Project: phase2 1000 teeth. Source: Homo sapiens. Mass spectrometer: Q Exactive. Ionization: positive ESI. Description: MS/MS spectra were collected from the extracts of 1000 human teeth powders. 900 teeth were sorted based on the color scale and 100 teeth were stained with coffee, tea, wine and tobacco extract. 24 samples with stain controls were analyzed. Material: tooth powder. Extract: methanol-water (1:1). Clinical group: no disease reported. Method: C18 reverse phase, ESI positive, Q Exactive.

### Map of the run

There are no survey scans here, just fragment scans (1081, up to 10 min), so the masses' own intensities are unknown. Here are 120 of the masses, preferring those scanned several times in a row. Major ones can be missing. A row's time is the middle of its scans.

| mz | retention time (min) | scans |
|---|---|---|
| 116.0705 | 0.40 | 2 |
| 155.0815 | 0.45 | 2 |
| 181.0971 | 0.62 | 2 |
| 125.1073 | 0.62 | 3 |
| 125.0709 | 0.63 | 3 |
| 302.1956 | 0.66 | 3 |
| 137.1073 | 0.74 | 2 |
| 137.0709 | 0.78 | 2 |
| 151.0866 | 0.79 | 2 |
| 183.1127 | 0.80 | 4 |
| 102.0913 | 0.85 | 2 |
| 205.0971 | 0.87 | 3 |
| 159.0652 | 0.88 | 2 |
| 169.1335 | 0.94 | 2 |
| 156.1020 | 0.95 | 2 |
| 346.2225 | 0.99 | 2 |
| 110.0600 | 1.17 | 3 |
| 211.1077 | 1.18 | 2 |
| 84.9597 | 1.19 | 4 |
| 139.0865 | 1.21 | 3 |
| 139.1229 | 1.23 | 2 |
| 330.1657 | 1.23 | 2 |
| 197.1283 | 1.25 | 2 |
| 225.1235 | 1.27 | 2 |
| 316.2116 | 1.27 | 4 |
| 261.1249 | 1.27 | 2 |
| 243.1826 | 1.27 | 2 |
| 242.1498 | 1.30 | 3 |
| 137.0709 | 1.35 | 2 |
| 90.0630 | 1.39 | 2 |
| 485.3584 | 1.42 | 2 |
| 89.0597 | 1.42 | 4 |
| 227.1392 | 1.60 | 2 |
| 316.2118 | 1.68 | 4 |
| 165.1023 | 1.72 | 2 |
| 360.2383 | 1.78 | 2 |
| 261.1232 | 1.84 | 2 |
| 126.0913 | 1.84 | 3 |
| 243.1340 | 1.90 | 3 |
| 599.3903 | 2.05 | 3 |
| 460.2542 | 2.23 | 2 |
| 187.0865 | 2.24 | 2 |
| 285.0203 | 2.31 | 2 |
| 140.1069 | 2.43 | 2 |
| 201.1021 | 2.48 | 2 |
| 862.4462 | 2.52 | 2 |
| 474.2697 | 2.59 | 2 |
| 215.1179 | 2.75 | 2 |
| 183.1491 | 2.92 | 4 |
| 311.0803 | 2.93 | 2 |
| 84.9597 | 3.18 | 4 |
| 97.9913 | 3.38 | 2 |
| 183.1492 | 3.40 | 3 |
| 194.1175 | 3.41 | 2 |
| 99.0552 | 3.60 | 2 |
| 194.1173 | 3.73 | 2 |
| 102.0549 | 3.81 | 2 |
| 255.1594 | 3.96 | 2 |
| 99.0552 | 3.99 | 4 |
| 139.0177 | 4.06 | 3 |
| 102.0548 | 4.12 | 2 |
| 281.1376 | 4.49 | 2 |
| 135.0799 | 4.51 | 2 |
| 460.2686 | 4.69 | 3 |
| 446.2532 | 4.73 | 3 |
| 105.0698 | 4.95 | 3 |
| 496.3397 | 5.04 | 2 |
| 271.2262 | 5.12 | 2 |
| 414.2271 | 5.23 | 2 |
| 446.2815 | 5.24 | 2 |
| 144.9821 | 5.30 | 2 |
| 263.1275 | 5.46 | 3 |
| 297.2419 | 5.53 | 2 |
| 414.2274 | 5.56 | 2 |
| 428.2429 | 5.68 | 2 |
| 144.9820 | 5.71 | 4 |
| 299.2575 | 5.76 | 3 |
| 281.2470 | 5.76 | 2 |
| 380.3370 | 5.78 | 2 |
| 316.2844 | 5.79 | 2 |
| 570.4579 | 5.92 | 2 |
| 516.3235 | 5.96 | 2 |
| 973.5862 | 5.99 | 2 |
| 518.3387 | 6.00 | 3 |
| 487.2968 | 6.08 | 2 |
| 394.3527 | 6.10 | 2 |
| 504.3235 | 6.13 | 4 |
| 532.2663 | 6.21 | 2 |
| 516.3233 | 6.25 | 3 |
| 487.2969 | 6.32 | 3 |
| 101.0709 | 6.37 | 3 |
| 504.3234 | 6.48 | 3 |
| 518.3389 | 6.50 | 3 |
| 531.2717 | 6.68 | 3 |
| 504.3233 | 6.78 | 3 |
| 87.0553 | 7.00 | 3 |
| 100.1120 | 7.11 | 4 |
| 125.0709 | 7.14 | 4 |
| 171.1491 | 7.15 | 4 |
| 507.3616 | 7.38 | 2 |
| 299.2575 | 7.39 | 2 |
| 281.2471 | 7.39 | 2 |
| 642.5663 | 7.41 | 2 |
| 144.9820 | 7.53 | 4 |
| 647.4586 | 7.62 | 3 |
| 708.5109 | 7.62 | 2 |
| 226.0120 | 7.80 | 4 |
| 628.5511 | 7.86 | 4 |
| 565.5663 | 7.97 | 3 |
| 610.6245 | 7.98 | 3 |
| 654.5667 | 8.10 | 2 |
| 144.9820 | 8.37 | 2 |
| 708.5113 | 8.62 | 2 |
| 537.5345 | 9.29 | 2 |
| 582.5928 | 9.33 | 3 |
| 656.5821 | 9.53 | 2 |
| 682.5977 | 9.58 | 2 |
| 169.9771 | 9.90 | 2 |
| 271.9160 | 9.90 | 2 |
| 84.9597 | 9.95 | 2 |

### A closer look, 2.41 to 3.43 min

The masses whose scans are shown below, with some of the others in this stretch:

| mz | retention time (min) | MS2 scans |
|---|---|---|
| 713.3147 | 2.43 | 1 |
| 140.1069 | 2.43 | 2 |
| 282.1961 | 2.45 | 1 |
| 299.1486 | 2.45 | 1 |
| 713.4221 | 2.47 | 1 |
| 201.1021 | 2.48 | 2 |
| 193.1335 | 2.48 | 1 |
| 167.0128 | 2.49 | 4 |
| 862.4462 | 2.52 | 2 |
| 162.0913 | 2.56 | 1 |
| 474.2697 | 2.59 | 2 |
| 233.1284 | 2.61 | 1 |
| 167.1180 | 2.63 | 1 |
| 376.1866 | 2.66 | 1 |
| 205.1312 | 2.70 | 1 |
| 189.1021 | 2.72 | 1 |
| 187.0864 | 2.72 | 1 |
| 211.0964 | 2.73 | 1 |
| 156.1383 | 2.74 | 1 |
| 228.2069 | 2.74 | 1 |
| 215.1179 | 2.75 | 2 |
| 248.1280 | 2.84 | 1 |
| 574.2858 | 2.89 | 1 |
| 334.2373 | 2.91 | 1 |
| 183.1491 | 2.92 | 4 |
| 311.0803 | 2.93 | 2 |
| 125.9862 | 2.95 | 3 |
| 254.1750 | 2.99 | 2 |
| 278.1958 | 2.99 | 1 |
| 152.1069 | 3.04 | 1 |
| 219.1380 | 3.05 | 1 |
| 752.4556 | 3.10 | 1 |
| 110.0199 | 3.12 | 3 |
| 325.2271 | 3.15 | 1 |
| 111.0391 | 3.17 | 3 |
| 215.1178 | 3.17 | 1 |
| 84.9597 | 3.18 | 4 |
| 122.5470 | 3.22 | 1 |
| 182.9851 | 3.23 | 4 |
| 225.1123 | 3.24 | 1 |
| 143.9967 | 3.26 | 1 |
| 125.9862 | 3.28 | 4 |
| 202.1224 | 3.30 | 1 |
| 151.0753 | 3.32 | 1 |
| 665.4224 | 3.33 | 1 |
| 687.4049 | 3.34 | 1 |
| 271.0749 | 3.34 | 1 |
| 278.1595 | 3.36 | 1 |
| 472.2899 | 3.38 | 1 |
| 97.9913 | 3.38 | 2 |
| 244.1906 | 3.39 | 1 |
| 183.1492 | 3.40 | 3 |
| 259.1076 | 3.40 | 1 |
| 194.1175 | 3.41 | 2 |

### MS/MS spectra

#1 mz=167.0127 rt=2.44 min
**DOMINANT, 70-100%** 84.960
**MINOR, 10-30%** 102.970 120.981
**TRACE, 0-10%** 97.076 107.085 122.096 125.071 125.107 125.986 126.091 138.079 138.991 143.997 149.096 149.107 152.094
Likely inorganic or metal-containing ion.

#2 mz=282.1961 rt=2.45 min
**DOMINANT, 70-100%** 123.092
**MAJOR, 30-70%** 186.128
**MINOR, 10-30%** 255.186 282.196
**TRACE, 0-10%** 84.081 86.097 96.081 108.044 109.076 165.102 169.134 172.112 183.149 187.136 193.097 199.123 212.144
The ion is C18H24N3+. A better scan would help confirm this.
Peak formulas, by exact mass:
123.092 C7H11N2+
172.112 C12H14N+
186.128 C13H16N+ (loss of C5H8N2)
255.186 C17H23N2+ (loss of HCN)
282.196 C18H24N3+ precursor

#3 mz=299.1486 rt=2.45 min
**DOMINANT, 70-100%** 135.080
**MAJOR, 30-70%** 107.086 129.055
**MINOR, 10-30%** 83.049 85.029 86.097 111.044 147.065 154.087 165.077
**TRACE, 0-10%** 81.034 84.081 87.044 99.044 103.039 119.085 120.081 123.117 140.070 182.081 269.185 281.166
By mass alone: 154.087 C8H12NO2+, 135.080 C9H11O+, 129.055 C6H9O3+, 120.081 C8H10N+, 119.085 C9H11+, 111.044 C6H7O2+, 107.086 C8H11+, 103.039 C4H7O3+, 87.044 C4H7O2+, 86.097 C5H12N+, 85.029 C4H5O2+, 83.049 C5H7O+.

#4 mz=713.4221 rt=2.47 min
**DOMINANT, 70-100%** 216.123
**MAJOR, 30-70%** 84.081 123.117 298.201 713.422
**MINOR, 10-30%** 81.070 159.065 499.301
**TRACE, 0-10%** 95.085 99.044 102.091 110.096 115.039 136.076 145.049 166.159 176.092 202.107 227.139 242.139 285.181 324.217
Best ion formula, uncertain: C36H61N2O12+.
Peak formulas, by exact mass:
81.070 C6H9+
84.081 C5H10N+
99.044 C5H7O2+
102.091 C5H12NO+
115.039 C5H7O3+
123.117 C9H15+
159.065 C7H11O4+
166.159 C11H20N+
202.107 C9H16NO4+
216.123 C10H18NO4+
242.139 C12H20NO4+
285.181 C14H25N2O4+
298.201 C16H28NO4+
499.301 C25H43N2O8+
713.422 C36H61N2O12+ precursor

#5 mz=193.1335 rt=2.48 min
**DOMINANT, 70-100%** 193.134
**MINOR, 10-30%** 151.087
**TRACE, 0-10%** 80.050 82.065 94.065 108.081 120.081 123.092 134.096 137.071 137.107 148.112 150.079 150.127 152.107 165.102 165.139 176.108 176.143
C11H17N2O+; most likely C11H16N2O as [M+H]+. No structure assigned.
Chance of each structure for C11H16N2O [M+H]+:
Le-pyrrolopyrazine B, CC(C)Cc1ncc2n(c1=O)CCC2, p=0.20
3-propan-2-yl-3,4,6,7-tetrahydro-1H-quinoxalin-2-one, CC(C)C1NC2=CCCC=C2NC1=O, p=0.03
not listed, p=0.77
Peak formulas, by exact mass:
80.050 C5H6N+
82.065 C5H8N+
94.065 C6H8N+ (loss of C5H9NO)
120.081 C8H10N+ (loss of C3H7NO)
123.092 C7H11N2+ (loss of C4H6O)
134.096 C9H12N+ (loss of C2H5NO)
137.071 C7H9N2O+ (loss of C4H8)
137.107 C8H13N2+ (loss of C3H4O)
148.112 C10H14N+ (loss of CH3NO)
150.079 C8H10N2O+•
150.127 C10H16N+ (loss of HNCO)
151.087 C8H11N2O+ (loss of C3H6)
165.102 C9H13N2O+ (loss of C2H4)
165.139 C10H17N2+ (loss of CO)
176.108 C11H14NO+ (loss of NH3)
193.134 C11H17N2O+ precursor

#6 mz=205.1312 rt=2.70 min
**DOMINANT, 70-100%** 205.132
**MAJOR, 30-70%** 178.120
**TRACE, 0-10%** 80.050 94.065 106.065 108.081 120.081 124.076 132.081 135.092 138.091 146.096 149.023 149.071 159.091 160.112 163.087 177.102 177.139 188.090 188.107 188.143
The ion is C10H18N2NaO+. A better scan would help confirm this.
Peak formulas, by exact mass:
80.050 C5H6N+
94.065 C6H8N+
120.081 C8H10N+
124.076 C7H10NO+ (loss of C3H8NNa)
146.096 C10H12N+
178.120 C9H17NNaO+ (loss of HCN)
205.132 C10H18N2NaO+ precursor

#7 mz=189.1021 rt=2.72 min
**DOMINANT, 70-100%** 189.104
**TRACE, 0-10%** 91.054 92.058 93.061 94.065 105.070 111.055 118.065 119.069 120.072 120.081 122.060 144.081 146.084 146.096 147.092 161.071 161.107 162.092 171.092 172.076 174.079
Neutral losses: NH3 to 172.076, CO to 161.107, C2H2O to 147.092, CH3NO to 144.081. By mass alone: 171.092 C11H11N2+, 161.107 C10H13N2+, 147.092 C9H11N2+, 146.096 C10H12N+, 144.081 C10H10N+, 122.060 C7H8NO+, 120.081 C8H10N+, 118.065 C8H8N+, 111.055 C5H7N2O+, 105.070 C8H9+, 94.065 C6H8N+, 91.054 C7H7+.

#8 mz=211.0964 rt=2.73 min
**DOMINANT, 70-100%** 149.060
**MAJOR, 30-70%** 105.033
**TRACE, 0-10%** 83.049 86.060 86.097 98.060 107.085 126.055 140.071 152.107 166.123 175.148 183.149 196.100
Likely 2-(2-Hydroxyethoxy)ethyl benzoate, O=C(OCCOCCO)c1ccccc1 (C11H14O4, [M+H]+). Likely class: Benzene and substituted derivatives.
Chance of each structure for C11H14O4 [M+H]+:
2-(2-Hydroxyethoxy)ethyl benzoate, O=C(OCCOCCO)c1ccccc1, p=0.75
not listed, p=0.25
Peak formulas, by exact mass:
83.049 C5H7O+
105.033 C7H5O+ benzoyl
149.060 C9H9O2+ (piece *CCOC(=O)c1ccccc1)

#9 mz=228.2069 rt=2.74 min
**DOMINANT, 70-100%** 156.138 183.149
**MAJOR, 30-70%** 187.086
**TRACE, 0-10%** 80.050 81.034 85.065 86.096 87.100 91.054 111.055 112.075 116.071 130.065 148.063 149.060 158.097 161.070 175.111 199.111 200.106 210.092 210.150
C12H26N3O+; most likely C12H25N3O as [M+H]+. No structure assigned. A better scan would help confirm this.
Peak formulas, by exact mass:
86.096 C5H12N+
156.138 C9H18NO+ (loss of C3H8N2)
183.149 C10H19N2O+ (loss of C2H7N)

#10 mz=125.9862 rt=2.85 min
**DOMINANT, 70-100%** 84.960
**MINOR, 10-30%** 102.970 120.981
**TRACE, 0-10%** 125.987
Likely calcium adduct ion: CaC3H4NO2+.

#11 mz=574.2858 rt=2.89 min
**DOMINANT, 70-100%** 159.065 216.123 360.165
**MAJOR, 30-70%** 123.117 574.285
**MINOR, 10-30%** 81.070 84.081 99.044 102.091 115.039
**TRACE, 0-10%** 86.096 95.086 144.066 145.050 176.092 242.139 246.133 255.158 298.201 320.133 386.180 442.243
Best ion formula, uncertain: C27H44NO12+.
Peak formulas, by exact mass:
81.070 C6H9+
84.081 C5H10N+
99.044 C5H7O2+
102.091 C5H12NO+
115.039 C5H7O3+
123.117 C9H15+
145.050 C6H9O4+
159.065 C7H11O4+
176.092 C7H14NO4+
216.123 C10H18NO4+
242.139 C12H20NO4+
320.133 C13H22NO8+
360.165 C16H26NO8+
574.285 C27H44NO12+ precursor

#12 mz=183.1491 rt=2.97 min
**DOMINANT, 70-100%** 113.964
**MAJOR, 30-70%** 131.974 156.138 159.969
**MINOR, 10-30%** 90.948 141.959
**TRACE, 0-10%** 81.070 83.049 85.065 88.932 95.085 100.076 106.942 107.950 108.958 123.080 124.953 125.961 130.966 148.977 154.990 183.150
Best ion formula, uncertain: C10H19N2O+. A better scan would help confirm this. Some main peaks are unassigned, so the spectrum may be mixed.

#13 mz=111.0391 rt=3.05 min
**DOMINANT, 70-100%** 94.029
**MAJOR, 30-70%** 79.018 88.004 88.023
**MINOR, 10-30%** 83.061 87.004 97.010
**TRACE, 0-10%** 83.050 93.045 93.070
No annotation.

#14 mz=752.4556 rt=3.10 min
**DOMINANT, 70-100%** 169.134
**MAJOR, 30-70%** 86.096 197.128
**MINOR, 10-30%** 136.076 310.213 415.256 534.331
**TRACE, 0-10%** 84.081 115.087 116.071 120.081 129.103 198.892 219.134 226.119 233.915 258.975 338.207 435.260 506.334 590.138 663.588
By mass alone: 169.134 C9H17N2O+, 136.076 C8H10NO+, 129.103 C6H13N2O+, 120.081 C8H10N+, 86.096 C5H12N+.

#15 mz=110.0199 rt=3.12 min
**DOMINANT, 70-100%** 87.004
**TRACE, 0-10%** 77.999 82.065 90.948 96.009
Likely inorganic or metal-containing ion.

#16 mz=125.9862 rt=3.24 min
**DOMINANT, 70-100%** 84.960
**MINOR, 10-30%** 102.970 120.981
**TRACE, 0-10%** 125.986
Likely calcium adduct ion: CaC3H4NO2+.

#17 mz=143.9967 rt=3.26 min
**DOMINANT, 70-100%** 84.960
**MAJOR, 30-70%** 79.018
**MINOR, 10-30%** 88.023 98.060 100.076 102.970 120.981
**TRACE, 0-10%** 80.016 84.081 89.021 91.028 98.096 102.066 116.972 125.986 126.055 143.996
Likely calcium adduct ion: CaC3H6NO3+.

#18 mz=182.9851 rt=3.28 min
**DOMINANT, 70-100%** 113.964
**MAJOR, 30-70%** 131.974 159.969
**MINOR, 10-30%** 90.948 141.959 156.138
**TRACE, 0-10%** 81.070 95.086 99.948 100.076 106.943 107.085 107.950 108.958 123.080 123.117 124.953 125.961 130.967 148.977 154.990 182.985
Likely inorganic or metal-containing ion.

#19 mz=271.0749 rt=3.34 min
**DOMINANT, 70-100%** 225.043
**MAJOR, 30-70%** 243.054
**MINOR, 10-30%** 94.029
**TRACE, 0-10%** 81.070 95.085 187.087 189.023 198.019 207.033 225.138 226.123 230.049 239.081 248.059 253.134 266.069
Likely siloxane background ion.

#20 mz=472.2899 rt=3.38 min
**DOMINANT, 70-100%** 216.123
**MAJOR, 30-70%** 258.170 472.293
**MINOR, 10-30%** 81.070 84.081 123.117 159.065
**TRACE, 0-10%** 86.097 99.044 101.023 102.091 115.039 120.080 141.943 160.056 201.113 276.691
Ranked ion formulas (unconfirmed): C24H42NO8+ 0.84. Assuming C24H42NO8+: fragment formulas: 258.170 C13H24NO4+, 216.123 C10H18NO4+, 201.113 C10H17O4+, 159.065 C7H11O4+, 123.117 C9H15+, 115.039 C5H7O3+, 101.023 C4H5O3+, 81.070 C6H9+.

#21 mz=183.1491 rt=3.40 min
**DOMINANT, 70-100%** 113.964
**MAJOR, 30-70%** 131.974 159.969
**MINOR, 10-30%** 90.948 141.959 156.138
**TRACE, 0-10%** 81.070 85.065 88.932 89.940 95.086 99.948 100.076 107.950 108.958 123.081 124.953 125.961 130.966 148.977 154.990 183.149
The ion is C10H19N2O+. Another ion of the same compound would help confirm this. Some main peaks are unassigned, so the spectrum may be mixed.

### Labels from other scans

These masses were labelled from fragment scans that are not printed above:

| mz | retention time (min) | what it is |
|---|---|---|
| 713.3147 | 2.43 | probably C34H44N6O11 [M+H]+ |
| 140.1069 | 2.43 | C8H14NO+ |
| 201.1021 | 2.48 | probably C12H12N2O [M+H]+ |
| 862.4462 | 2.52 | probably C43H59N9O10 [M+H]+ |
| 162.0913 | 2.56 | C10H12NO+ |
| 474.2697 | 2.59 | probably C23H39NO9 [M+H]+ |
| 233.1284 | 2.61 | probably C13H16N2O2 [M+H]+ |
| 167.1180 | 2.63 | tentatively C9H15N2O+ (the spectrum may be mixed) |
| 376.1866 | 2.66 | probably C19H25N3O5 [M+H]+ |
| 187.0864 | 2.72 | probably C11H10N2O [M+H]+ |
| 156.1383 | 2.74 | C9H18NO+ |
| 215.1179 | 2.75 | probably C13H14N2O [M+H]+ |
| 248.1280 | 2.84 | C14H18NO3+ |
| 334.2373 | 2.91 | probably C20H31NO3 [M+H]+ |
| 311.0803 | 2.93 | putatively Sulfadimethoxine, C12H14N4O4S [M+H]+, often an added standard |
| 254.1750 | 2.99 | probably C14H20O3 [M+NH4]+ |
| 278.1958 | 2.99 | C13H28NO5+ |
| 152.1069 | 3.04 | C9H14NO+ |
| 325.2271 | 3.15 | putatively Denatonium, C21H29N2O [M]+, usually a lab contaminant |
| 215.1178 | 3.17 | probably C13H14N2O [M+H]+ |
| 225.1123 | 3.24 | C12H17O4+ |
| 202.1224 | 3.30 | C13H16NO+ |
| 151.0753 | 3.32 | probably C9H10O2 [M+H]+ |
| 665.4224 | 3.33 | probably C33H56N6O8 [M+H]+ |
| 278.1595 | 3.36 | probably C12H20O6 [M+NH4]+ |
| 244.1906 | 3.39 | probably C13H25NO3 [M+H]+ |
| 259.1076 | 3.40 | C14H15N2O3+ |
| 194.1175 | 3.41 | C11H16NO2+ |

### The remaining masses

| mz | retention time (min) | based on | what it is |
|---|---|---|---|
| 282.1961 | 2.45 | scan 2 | probably C18H24N3+ |
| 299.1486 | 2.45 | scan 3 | unassigned |
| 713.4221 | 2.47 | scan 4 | tentatively C36H61N2O12+ |
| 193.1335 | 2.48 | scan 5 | probably C11H16N2O [M+H]+ |
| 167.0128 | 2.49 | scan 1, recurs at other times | probably an inorganic or metal-containing ion (perhaps background, or a peak's tail) |
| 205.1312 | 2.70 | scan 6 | probably C10H18N2NaO+ |
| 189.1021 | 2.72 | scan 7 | unassigned |
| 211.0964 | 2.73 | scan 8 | likely 2-(2-Hydroxyethoxy)ethyl benzoate, C11H14O4 [M+H]+, usually a lab contaminant |
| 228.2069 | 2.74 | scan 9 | probably C12H25N3O [M+H]+ |
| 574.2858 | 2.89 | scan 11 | tentatively C27H44NO12+ |
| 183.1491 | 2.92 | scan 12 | tentatively C10H19N2O+ (the spectrum may be mixed) |
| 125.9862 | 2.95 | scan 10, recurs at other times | probably a calcium adduct ion (perhaps background, or a peak's tail) |
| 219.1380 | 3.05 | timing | probably [M+H-H2O]+ of the molecule that gives 254.1750 (C14H20O3) |
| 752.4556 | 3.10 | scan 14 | unassigned |
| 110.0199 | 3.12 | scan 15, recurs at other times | probably an inorganic or metal-containing ion (perhaps background, or a peak's tail) |
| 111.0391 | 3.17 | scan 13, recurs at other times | unassigned (perhaps background, or a peak's tail) |
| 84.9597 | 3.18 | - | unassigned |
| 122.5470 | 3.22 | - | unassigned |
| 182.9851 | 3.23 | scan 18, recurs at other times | probably an inorganic or metal-containing ion (perhaps background, or a peak's tail) |
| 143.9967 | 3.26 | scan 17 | probably a calcium adduct ion |
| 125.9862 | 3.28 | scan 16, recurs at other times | probably a calcium adduct ion (perhaps background, or a peak's tail) |
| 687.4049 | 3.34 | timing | probably [M+Na]+ of the molecule that gives 665.4224 (C33H56N6O8) |
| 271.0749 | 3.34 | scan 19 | probably a siloxane background ion |
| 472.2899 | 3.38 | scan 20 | unassigned |
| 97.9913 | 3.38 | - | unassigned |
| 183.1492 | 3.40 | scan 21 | probably C10H19N2O+ (the spectrum may be mixed) |

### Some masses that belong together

- At 2.99 min, 2 masses probably come from one molecule, C14H20O3: 254.1750 [M+NH4]+ and 219.1380 [M+H-H2O]+.
- At 3.33 min, 2 masses probably come from one molecule, C33H56N6O8: 665.4224 [M+H]+ and 687.4049 [M+Na]+.